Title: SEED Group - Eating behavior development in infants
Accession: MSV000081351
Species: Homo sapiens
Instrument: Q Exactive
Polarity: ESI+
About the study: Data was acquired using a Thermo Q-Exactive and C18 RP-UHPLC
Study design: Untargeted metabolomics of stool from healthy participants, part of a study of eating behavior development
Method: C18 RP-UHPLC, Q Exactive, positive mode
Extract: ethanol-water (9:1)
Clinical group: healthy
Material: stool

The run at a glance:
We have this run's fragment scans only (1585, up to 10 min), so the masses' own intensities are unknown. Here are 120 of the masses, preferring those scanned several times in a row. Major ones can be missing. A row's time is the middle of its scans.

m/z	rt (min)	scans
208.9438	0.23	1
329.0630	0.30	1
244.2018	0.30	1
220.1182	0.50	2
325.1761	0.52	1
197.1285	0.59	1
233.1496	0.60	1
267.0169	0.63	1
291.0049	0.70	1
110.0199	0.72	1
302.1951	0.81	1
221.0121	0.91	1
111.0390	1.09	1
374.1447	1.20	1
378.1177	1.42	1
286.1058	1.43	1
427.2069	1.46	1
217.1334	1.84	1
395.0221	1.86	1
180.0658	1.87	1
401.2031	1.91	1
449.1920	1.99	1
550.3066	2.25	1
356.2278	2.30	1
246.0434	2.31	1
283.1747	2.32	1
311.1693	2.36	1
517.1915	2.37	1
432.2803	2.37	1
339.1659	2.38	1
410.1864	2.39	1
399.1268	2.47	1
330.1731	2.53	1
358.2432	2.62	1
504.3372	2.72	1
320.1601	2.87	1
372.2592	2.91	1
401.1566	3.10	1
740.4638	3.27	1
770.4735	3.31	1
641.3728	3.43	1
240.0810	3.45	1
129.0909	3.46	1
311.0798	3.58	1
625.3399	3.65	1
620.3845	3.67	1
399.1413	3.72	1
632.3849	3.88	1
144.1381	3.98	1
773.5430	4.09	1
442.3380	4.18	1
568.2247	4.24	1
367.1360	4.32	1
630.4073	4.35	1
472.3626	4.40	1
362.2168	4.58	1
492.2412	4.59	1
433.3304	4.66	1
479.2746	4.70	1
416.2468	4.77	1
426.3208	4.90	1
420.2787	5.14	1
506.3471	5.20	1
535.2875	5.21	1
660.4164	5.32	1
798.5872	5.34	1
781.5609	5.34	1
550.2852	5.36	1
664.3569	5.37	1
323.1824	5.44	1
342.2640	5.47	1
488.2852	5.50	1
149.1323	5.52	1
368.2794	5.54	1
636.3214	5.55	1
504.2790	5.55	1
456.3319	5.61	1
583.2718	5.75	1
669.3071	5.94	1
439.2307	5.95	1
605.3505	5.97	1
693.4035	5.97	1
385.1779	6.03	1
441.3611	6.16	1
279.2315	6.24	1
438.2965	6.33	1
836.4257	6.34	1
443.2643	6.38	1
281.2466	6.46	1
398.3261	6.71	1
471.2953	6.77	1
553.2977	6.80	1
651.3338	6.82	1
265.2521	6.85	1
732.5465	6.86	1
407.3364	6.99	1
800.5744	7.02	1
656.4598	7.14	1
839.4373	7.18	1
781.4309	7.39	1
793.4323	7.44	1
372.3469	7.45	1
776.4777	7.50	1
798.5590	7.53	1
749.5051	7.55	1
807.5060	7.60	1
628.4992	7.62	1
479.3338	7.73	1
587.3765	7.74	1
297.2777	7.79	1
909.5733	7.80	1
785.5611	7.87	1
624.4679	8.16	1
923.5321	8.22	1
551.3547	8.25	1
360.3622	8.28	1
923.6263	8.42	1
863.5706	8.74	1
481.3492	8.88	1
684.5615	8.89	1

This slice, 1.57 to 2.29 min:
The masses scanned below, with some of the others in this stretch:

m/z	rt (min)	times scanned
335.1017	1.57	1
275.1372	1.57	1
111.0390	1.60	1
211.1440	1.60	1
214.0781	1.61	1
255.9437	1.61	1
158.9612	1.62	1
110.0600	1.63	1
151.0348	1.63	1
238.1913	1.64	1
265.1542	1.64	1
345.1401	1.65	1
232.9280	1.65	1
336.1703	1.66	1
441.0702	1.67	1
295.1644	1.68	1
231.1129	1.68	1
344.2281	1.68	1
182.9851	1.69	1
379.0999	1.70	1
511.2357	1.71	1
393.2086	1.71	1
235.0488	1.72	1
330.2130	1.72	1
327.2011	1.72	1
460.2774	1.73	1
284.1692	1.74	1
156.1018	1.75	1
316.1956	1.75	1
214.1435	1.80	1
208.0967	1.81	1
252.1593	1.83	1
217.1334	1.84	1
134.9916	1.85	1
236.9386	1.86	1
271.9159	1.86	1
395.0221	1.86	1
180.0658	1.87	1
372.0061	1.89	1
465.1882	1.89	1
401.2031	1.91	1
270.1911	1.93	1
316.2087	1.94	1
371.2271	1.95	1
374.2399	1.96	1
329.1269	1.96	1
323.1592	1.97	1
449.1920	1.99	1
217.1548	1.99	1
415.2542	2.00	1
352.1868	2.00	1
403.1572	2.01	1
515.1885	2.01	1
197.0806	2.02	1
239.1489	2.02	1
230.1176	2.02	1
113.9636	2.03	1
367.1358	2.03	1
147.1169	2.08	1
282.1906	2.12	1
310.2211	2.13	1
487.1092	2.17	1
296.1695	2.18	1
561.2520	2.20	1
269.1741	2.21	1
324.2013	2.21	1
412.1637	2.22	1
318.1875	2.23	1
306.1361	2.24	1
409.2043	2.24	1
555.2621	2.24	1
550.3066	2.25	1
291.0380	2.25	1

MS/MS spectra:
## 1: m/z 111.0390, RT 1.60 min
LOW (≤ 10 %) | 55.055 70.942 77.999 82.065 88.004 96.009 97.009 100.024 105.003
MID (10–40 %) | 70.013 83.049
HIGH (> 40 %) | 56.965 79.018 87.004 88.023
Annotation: Not annotated.

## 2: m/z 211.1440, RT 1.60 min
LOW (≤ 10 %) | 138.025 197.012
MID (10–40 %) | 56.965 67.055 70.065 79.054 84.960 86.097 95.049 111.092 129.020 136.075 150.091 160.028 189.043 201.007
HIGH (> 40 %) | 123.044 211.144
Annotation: The ion is C11H19N2O2+.

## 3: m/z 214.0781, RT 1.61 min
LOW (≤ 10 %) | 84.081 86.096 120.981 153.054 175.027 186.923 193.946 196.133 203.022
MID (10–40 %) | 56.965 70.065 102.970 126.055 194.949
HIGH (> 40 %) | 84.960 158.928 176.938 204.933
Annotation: No annotation.

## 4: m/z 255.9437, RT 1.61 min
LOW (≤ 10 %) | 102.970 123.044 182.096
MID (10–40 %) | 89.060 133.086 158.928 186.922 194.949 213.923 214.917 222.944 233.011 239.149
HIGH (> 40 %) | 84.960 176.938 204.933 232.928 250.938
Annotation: Likely inorganic or metal-containing ion. (p = 0.80)

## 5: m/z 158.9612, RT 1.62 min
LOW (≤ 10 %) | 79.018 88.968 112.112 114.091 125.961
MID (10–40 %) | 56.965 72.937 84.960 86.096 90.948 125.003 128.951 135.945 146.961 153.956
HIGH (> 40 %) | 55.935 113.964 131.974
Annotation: Likely inorganic or metal-containing ion. (p = 0.80)

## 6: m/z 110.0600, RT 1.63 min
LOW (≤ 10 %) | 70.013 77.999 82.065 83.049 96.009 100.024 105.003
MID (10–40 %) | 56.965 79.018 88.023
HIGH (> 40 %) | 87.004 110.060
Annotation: The ion is C6H8NO+. May be an in-source fragment. Much of the strong signal is not assigned to this ion.

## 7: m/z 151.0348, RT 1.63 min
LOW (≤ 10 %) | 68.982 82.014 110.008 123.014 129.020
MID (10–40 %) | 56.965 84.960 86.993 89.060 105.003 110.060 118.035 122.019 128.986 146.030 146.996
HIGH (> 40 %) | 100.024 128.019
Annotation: Probably not a sample metabolite as such: magnesium adduct ion, MgC5H7N2O2+. A better scan would help confirm this. (p = 0.77)

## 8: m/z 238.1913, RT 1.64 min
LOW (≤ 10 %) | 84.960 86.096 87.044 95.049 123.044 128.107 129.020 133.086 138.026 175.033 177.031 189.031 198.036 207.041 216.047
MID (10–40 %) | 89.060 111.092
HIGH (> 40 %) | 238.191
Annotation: Fragments with one fitting formula: 128.107 C7H14NO+, 111.092 C6H11N2+, 95.049 C6H7O+, 86.096 C5H12N+.

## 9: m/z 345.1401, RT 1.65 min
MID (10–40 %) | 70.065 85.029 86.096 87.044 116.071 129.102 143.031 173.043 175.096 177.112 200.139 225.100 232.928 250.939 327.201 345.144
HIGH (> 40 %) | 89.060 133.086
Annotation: Ion formula probably C16H22N2NaO5+. This ion alone may not settle the call. (p = 0.51).
Fragment ions:
  70.065 = C4H8N+
  85.029 = C4H5O2+
  86.096 = C5H12N+
  87.044 = C4H7O2+
  89.060 = C4H9O2+
  116.071 = C5H10NO2+
  129.102 = C6H13N2O+
  143.031 = C4H8NaO4+
  173.043 = C5H10NaO5+
  175.096 = C8H15O4+
  177.112 = C8H17O4+
  225.100 = C12H14N2NaO+
  345.144 = precursor

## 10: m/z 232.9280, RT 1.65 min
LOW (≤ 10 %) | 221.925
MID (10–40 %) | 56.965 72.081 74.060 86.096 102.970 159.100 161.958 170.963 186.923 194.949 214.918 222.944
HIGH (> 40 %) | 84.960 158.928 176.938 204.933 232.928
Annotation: Likely inorganic or metal-containing ion. (p = 0.80)

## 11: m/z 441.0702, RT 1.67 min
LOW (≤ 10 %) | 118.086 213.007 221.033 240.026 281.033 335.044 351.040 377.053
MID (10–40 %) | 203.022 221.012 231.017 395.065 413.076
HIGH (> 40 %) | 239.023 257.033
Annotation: Precursor loses CO to 413.076, CH2O2 to 395.065. Fragments with one fitting formula: 118.086 C5H12NO2+. Tentative formulas, best first: C16H17N4O9S+ 0.28.

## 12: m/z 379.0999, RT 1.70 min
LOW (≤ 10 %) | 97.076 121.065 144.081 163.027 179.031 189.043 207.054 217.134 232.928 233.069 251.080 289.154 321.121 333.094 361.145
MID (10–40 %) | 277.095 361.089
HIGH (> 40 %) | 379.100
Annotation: Precursor loses H2O to 361.089, CH2O2 to 333.094. Fragments with one fitting formula: 144.081 C10H10N+, 121.065 C8H9O+, 97.076 C5H9N2+.

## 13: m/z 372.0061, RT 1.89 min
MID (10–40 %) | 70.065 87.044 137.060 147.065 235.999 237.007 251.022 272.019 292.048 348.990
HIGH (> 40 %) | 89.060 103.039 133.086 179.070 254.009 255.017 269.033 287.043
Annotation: Fragments with one fitting formula: 103.039 C4H7O3+, 89.060 C4H9O2+, 87.044 C4H7O2+, 70.065 C4H8N+. Tentative formulas, best first: C10H14NO10S2+ 0.14.

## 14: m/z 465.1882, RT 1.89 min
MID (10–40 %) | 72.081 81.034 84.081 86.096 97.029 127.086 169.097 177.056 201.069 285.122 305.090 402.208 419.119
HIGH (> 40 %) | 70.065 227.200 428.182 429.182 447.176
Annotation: Fragments with one fitting formula: 97.029 C5H5O2+, 86.096 C5H12N+, 84.081 C5H10N+, 81.034 C5H5O+, 72.081 C4H10N+, 70.065 C4H8N+.

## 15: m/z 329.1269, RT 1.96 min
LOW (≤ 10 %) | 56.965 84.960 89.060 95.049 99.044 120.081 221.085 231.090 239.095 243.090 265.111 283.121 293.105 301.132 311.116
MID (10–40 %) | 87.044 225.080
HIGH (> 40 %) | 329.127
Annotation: Precursor loses H2O to 311.116, 2 H2O to 293.105, CH2O2 to 283.121, CH2O2 + H2O to 265.111. Fragments with one fitting formula: 120.081 C8H10N+, 99.044 C5H7O2+, 95.049 C6H7O+, 89.060 C4H9O2+, 87.044 C4H7O2+.

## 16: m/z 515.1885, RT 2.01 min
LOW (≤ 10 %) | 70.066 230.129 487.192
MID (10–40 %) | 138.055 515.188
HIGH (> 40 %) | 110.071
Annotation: Fragments with one fitting formula: 110.071 C5H8N3+, 70.066 C4H8N+.

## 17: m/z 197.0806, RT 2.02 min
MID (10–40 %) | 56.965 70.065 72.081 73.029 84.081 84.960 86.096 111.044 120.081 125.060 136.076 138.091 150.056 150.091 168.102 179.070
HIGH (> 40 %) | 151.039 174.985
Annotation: Precursor loses H2O to 179.070, C2H6O to 151.039. Fragments with one fitting formula: 136.076 C8H10NO+, 125.060 C7H9O2+, 120.081 C8H10N+, 111.044 C6H7O2+, 73.029 C3H5O2+.

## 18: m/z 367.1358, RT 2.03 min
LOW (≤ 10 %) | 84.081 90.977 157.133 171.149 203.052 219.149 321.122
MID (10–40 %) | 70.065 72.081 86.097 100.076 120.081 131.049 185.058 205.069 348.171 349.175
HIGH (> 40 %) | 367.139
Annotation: Fragments with one fitting formula: 171.149 C9H19N2O+, 157.133 C8H17N2O+, 120.081 C8H10N+, 100.076 C5H10NO+, 86.097 C5H12N+, 84.081 C5H10N+, 72.081 C4H10N+, 70.065 C4H8N+.

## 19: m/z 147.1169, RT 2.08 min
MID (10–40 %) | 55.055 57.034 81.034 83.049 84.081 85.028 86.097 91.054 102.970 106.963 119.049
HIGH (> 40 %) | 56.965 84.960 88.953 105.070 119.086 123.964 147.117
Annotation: Precursor loses C2H4 to 119.086, C3H6 to 105.070, C4H8 to 91.054. Fragments with one fitting formula: 119.086 C9H11+, 105.070 C8H9+, 91.054 C7H7+, 55.055 C4H7+.

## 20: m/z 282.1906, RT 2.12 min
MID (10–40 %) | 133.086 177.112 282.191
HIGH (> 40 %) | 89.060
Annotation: [M+NH4]+ of C12H24O6, probably 18-Crown-6, C1COCCOCCOCCOCCOCCO1. (p = 0.79). Class: Organooxygen compounds.
Candidates for C12H24O6 [M+NH4]+, with the chance of each:
  18-Crown-6, C1COCCOCCOCCOCCOCCO1 0.79
  other 0.21
Fragment ions:
  89.060 = C4H9O2+
  177.112 = C8H17O4+
  282.191 = precursor

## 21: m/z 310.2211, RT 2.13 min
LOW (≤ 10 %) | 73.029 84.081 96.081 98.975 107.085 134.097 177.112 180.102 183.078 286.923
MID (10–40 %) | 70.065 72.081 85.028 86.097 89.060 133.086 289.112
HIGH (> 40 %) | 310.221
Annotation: Ion formula probably C14H32NO6+. A better scan would help confirm this. (p = 0.72).
Fragment ions:
  70.065 = C4H8N+
  72.081 = C4H10N+
  73.029 = C3H5O2+
  84.081 = C5H10N+
  85.028 = C4H5O2+
  86.097 = C5H12N+
  89.060 = C4H9O2+
  96.081 = C6H10N+
  107.085 = C8H11+
  134.097 = C9H12N+
  177.112 = C8H17O4+
  310.221 = precursor

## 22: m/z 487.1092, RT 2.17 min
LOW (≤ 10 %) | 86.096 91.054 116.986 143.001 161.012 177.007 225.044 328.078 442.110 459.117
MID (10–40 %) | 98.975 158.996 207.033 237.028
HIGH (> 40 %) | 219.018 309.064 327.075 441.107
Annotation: Likely metal adduct ion. (p = 0.55)

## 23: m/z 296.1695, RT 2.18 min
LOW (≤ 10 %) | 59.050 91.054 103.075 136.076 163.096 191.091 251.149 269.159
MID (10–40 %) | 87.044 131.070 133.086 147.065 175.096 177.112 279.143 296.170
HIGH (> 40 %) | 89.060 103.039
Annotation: [M+NH4]+ of C12H22O7; best candidate, uncertain: 1,4,7,10,13,16-hexaoxacyclooctadecan-2-one, O=C1COCCOCCOCCOCCOCCO1. (p = 0.65).
Candidates for C12H22O7 [M+NH4]+, with the chance of each:
  1,4,7,10,13,16-hexaoxacyclooctadecan-2-one, O=C1COCCOCCOCCOCCOCCO1 0.65
  other 0.35
Fragment ions:
  59.050 = C3H7O+
  87.044 = C4H7O2+
  89.060 = C4H9O2+
  91.054 = C7H7+
  103.039 = C4H7O3+
  103.075 = C5H11O2+
  131.070 = C6H11O3+
  147.065 = C6H11O4+
  163.096 = C7H15O4+
  175.096 = C8H15O4+
  177.112 = C8H17O4+
  191.091 = C8H15O5+
  251.149 = C11H23O6+ (loss of CH3NO)
  269.159 = C11H25O7+ (loss of HCN)
  279.143 = C12H23O7+ (loss of NH3)
  296.170 = precursor

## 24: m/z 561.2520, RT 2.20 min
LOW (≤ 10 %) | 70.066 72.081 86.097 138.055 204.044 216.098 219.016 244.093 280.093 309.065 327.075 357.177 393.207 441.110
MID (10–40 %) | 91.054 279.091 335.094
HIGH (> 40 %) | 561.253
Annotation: Fragments with one fitting formula: 138.055 C7H8NO2+, 91.054 C7H7+, 86.097 C5H12N+, 72.081 C4H10N+, 70.066 C4H8N+.

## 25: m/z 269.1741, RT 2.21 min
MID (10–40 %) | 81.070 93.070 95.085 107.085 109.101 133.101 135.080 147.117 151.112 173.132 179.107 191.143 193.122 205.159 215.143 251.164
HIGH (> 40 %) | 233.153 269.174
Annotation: Level 3: related to the [M+H-H2O]+ ion of Dihydroartemisinin, CC1CCC2C(C)C(O)OC3OC4(C)CCC1C32OO4, with +H2 (+2.0157 Da). Ion formula C15H25O4+. The formula is firmer than the structure.
Fragment ions:
  81.070 = C6H9+
  93.070 = C7H9+
  95.085 = C7H11+
  107.085 = C8H11+
  109.101 = C8H13+
  135.080 = C9H11O+
  147.117 = C11H15+
  151.112 = C10H15O+
  173.132 = C13H17+
  191.143 = C13H19O+ (loss of C2H6O3)
  193.122 = C12H17O2+ (loss of C3H8O2)
  205.159 = C14H21O+ (loss of CH2O2 + H2O)
  215.143 = C15H19O+ (loss of 3 H2O)
  233.153 = C15H21O2+ (loss of 2 H2O)
  251.164 = C15H23O3+ (loss of H2O)
  269.174 = precursor

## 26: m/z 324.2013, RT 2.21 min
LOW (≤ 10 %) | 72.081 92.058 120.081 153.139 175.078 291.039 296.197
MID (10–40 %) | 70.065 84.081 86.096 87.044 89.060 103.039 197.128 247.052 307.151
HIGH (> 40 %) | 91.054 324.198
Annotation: Fragments with one fitting formula: 153.139 C9H17N2+, 120.081 C8H10N+, 103.039 C4H7O3+, 91.054 C7H7+, 89.060 C4H9O2+, 87.044 C4H7O2+, 86.096 C5H12N+, 84.081 C5H10N+, 72.081 C4H10N+, 70.065 C4H8N+. Tentative formulas, best first: C14H30NO7+ 0.16.

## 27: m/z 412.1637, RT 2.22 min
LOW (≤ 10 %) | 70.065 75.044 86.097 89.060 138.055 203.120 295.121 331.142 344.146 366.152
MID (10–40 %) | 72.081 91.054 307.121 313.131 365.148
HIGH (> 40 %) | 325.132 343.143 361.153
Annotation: Tentative formulas, best first: C16H30NO9S+ 0.82. If C16H30NO9S+: fragments: 343.143 C13H27O8S+, 331.142 C12H27O8S+, 325.132 C13H25O7S+, 313.131 C12H25O7S+, 307.121 C13H23O6S+, 295.121 C12H23O6S+, 91.054 C7H7+, 89.060 C4H9O2+, 75.044 C3H7O2+.

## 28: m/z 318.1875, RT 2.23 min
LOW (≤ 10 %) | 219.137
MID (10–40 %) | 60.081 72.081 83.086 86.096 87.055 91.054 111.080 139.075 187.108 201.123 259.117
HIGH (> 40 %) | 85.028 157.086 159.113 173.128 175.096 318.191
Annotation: Fragments with one fitting formula: 111.080 C7H11O+, 91.054 C7H7+, 87.055 C3H7N2O+, 86.096 C5H12N+, 85.028 C4H5O2+, 83.086 C6H11+, 72.081 C4H10N+, 60.081 C3H10N+.

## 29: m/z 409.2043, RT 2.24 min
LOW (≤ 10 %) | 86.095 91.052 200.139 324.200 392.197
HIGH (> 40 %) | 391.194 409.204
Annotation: Precursor loses H2O to 391.194. Tentative formulas, best first: C20H27F2N4O3+ 0.09.

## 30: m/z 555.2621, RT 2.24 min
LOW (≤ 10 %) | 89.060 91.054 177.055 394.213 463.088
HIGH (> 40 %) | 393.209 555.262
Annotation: Ion C22H44NaO14+, likely [M+Na]+ of C22H44O14; structure open. (p = 0.75).
Candidates for C22H44O14 [M+Na]+, with the chance of each:
  OCCOCCOCCOCCOCCOCCOCCOCCOC1OC(CO)C(O)C(O)C1O (in silico) 0.18
  other 0.82
Fragment ions:
  89.060 = C4H9O2+
  91.054 = C7H7+
  177.055 = C10H9O3+
  393.209 = C16H34NaO9+
  555.262 = precursor

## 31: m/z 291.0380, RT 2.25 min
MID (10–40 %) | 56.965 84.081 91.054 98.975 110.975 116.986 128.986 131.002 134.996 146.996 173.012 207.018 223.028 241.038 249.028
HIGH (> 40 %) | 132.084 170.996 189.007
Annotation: Precursor loses C2H2O to 249.028, C6H10O5 to 128.986, C6H12O6 to 110.975. Fragments with one fitting formula: 84.081 C5H10N+.

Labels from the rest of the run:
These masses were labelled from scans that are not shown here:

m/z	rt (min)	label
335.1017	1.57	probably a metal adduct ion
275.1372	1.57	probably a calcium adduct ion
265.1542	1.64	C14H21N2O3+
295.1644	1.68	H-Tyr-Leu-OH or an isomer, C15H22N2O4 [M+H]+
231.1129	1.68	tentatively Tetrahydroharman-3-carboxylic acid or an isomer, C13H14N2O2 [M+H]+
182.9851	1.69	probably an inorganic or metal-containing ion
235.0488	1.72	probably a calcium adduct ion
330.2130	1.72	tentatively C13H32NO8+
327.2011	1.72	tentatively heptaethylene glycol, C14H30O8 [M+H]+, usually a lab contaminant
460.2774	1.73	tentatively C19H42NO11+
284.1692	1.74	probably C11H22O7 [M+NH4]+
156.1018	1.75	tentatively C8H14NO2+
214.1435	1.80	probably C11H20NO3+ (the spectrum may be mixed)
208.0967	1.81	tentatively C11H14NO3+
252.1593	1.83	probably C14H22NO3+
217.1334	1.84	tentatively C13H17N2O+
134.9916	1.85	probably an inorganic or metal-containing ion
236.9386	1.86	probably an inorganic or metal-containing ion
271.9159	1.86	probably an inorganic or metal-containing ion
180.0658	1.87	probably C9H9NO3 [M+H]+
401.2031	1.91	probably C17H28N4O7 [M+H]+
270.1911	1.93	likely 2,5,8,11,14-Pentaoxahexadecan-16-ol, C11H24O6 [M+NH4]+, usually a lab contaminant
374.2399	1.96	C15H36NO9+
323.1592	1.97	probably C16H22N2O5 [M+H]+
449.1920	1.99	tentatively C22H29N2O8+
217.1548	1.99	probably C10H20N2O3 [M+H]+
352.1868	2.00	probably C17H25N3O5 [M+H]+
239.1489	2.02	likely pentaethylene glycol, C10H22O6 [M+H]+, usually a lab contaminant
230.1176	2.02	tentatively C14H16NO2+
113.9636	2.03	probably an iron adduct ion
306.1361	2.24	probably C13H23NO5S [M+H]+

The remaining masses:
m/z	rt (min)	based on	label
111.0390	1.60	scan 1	no label
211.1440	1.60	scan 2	probably C11H19N2O2+
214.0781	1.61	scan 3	no label
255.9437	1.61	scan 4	probably an inorganic or metal-containing ion
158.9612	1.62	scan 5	probably an inorganic or metal-containing ion
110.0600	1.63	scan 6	probably C6H8NO+ (the spectrum may be mixed)
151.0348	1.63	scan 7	probably a magnesium adduct ion
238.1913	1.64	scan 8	no label
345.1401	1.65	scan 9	tentatively C16H22N2NaO5+
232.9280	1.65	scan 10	probably an inorganic or metal-containing ion
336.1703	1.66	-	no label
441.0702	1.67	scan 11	no label
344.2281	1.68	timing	probably [M+NH4]+ of the molecule that gives 327.2011 (tentatively heptaethylene glycol), usually a lab contaminant
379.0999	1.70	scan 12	no label
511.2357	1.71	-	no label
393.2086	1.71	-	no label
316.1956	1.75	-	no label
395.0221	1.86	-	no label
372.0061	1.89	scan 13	no label
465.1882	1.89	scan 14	no label
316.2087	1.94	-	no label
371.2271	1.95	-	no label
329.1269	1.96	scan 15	no label
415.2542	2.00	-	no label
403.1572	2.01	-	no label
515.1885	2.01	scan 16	no label
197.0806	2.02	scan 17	no label
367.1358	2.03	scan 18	no label
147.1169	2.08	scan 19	no label
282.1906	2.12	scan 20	likely 18-Crown-6, C12H24O6 [M+NH4]+, usually a lab contaminant
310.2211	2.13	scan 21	tentatively C14H32NO6+
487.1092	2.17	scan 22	probably a metal adduct ion
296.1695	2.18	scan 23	tentatively 1,4,7,10,13,16-hexaoxacyclooctadecan-2-one, C12H22O7 [M+NH4]+, usually a lab contaminant
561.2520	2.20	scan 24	no label
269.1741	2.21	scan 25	C15H25O4+
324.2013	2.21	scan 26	no label
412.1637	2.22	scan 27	no label
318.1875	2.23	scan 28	no label
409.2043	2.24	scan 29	no label
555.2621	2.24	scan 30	probably C22H44O14 [M+Na]+
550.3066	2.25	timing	probably [M+NH4]+ of the molecule that gives 555.2621 (C22H44O14)
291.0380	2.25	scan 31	no label

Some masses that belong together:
- At 1.72 min, 2 masses probably come from one molecule, tentatively heptaethylene glycol (C14H30O8), usually a lab contaminant: 327.2011 [M+H]+ and 344.2281 [M+NH4]+.
- At 2.24 min, 2 masses probably come from one molecule, C22H44O14: 555.2621 [M+Na]+ and 550.3066 [M+NH4]+.